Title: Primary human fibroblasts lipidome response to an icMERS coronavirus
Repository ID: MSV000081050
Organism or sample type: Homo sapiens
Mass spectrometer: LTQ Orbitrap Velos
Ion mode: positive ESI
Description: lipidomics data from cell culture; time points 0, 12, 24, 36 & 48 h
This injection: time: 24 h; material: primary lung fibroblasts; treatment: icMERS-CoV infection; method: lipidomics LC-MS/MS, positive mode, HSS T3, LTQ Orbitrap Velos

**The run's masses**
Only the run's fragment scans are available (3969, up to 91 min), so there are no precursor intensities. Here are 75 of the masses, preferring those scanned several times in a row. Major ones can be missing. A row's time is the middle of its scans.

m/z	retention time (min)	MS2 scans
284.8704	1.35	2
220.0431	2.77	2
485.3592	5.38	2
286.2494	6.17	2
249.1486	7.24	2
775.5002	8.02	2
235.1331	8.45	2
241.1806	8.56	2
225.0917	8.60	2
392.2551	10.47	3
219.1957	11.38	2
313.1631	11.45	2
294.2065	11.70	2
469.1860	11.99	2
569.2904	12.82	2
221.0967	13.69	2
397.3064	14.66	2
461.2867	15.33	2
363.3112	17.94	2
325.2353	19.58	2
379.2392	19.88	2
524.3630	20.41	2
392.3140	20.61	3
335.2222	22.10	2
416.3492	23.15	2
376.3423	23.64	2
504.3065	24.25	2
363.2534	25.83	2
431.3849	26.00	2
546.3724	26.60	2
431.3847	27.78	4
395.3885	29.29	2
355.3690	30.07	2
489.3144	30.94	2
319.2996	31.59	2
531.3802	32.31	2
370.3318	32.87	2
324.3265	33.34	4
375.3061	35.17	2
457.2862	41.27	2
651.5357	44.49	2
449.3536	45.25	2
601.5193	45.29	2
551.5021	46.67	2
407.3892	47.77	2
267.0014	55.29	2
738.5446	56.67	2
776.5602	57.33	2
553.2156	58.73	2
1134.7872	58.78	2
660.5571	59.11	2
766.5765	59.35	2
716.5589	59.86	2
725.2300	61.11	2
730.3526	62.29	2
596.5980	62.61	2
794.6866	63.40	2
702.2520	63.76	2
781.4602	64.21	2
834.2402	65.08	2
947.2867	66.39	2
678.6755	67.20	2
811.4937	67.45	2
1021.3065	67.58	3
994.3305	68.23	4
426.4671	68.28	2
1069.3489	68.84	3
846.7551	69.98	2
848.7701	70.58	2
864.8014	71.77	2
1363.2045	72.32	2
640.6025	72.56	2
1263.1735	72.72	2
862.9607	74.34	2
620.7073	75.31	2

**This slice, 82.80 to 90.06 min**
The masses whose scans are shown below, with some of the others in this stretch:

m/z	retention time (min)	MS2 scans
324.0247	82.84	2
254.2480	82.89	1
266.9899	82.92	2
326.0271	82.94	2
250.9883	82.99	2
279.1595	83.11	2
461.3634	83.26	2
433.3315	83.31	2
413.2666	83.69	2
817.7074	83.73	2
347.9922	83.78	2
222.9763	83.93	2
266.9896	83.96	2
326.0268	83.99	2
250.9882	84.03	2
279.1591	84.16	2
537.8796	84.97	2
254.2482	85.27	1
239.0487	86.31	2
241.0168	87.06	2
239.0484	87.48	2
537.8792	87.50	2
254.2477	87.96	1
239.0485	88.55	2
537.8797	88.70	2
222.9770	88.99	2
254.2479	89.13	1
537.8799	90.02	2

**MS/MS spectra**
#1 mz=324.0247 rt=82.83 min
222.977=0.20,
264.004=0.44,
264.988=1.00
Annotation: Precursor loses C2H4O2 to 264.004. Tentative formulas, best first: C8H16KNO8P+ 0.11.

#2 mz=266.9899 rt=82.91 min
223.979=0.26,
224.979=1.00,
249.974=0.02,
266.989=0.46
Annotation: Reads as inorganic or metal-containing ion. Confidence 0.80.

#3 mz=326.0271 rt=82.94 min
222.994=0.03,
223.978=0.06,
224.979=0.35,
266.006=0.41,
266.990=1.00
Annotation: Precursor loses C2H4O2 to 266.006. Tentative formulas, best first: C12H12N3O4S2+ 0.56. If right, neutral C12H11N3O4S2, [M+H]+. Assuming C12H12N3O4S2+: assigned product ions: 266.990 C10H7N2O3S2+, 266.006 C10H8N3O2S2+, 224.979 C8H5N2O2S2+, 223.978 C4H6N3O4S2+.

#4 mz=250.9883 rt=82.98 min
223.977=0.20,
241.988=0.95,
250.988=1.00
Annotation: Reads as inorganic or metal-containing ion. Confidence 0.80.

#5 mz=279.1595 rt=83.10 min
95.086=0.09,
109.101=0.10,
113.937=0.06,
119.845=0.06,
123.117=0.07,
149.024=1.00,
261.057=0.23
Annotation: Tentatively Dibutyl phthalate, CCCCOC(=O)c1ccccc1C(=O)OCCCC or a related isomer (C16H22O4, [M+H]+). Confidence 0.50. Class: Benzene and substituted derivatives.
Assigned peaks: 95.086 C7H11+; 109.101 C8H13+; 123.117 C9H15+; 149.024 C8H5O3+

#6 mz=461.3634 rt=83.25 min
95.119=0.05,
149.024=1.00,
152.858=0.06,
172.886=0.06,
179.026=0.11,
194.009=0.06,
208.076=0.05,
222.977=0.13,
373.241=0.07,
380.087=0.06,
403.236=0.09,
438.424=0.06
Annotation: Ion C29H49O4+, likely [M+H]+ of C29H48O4; structure open. Confidence 0.80. Class: Benzene and substituted derivatives. This scan alone may not settle the call.
Possible structures for C29H48O4 [M+H]+ (probability): 1-O-decyl 2-O-undecyl benzene-1,2-dicarboxylate, CCCCCCCCCCCOC(=O)c1ccccc1C(=O)OCCCCCCCCCC, p=12%; 2-henicosoxycarbonylbenzoic acid, CCCCCCCCCCCCCCCCCCCCCOC(=O)c1ccccc1C(=O)O, p=4%; 1-O-octyl 2-O-tridecyl benzene-1,2-dicarboxylate, CCCCCCCCCCCCCOC(=O)c1ccccc1C(=O)OCCCCCCCC, p=3%; none of these, p=81%
Assigned peaks: 149.024 C8H5O3+

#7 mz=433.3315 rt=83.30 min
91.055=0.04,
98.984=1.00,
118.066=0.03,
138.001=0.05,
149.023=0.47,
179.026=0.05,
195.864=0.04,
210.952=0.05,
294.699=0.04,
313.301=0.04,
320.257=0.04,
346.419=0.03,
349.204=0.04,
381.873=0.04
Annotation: Ion formula probably C27H45O4+. Much of the strong signal is not assigned to this ion.

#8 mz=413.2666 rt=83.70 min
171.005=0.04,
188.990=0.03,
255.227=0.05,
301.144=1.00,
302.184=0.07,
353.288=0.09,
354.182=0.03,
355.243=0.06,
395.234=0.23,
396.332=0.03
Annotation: Ion formula probably C24H38NaO4+. Much of the strong signal is not assigned to this ion.

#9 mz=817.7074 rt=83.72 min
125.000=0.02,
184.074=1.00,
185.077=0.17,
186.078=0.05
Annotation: A weak lead: SM 42:1;O2, C47H96N2O6P, [M]+. The selected precursor is its M+2 isotope peak. Confidence 0.52.

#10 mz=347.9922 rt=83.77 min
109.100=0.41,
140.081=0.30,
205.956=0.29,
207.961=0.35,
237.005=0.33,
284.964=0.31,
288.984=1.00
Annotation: Reads as inorganic or metal-containing ion. Confidence 0.65.

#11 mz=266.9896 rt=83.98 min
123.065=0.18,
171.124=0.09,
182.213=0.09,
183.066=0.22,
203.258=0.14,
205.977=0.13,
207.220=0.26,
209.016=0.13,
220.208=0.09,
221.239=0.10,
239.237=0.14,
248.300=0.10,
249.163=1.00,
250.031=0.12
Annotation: Reads as inorganic or metal-containing ion. This scan alone may not settle the call. Confidence 0.78.

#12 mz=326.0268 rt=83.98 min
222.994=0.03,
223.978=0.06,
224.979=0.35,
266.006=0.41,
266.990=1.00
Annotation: Precursor loses C2H4O2 to 266.006. Tentative formulas, best first: C12H12N3O4S2+ 0.82. If right, neutral C12H11N3O4S2, [M+H]+. Assuming C12H12N3O4S2+: peaks explained: 266.990 C10H7N2O3S2+, 266.006 C10H8N3O2S2+, 224.979 C8H5N2O2S2+, 223.978 C4H6N3O4S2+.

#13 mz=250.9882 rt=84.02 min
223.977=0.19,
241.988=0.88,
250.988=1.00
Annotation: Reads as inorganic or metal-containing ion. This scan alone may not settle the call. Confidence 0.78.

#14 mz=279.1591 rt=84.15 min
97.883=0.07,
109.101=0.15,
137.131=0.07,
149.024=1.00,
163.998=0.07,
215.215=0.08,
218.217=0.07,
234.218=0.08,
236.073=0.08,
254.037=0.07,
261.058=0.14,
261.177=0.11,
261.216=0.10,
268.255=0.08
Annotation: Ion C16H23O4+, likely [M+H]+ of C16H22O4; structure open. Confidence 0.88. Class: Benzene and substituted derivatives.
Possible structures for C16H22O4 [M+H]+ (probability): Dibutyl phthalate, CCCCOC(=O)c1ccccc1C(=O)OCCCC, p=15%; Octyl hydrogen phthalate, CCCCCCCCOC(=O)c1ccccc1C(=O)O, p=3%; none of these, p=82%
Assigned peaks: 109.101 C8H13+; 149.024 C8H5O3+

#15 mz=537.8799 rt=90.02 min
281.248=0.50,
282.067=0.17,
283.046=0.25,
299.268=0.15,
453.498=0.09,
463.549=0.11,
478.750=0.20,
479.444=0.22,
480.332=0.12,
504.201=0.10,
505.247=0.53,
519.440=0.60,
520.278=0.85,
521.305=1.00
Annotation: Reads as inorganic or metal-containing ion. This scan alone may not settle the call. Confidence 0.78.

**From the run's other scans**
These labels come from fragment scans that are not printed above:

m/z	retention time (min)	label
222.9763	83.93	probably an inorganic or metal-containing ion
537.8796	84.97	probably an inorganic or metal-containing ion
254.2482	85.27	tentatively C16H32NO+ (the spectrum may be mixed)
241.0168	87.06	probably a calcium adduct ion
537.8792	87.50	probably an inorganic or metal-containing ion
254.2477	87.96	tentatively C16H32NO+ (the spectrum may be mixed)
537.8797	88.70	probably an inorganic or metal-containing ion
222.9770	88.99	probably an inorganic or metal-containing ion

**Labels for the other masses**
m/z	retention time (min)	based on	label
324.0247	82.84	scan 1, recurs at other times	unknown (perhaps background, or a peak's tail)
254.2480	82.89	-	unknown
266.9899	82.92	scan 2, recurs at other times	probably an inorganic or metal-containing ion (perhaps background, or a peak's tail)
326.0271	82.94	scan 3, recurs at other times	unknown (perhaps background, or a peak's tail)
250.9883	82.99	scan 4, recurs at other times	probably an inorganic or metal-containing ion (perhaps background, or a peak's tail)
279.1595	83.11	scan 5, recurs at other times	tentatively Dibutyl phthalate or an isomer, C16H22O4 [M+H]+, usually a lab contaminant (perhaps background, or a peak's tail)
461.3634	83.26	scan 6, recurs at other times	probably C29H48O4 [M+H]+ (perhaps background, or a peak's tail)
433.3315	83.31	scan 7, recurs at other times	tentatively C27H45O4+ (the spectrum may be mixed) (perhaps background, or a peak's tail)
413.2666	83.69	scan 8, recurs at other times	tentatively C24H38NaO4+ (the spectrum may be mixed) (perhaps background, or a peak's tail)
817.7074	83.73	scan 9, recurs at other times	perhaps an isotope peak of C47H96N2O6P+ (perhaps background, or a peak's tail)
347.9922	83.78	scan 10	probably an inorganic or metal-containing ion
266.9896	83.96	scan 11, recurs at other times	probably an inorganic or metal-containing ion (perhaps background, or a peak's tail)
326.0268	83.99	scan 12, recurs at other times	unknown (perhaps background, or a peak's tail)
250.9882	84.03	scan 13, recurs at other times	probably an inorganic or metal-containing ion (perhaps background, or a peak's tail)
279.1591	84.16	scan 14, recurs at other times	probably C16H22O4 [M+H]+ (perhaps background, or a peak's tail)
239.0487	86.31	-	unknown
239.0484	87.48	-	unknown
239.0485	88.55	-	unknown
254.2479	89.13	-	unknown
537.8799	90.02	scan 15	probably an inorganic or metal-containing ion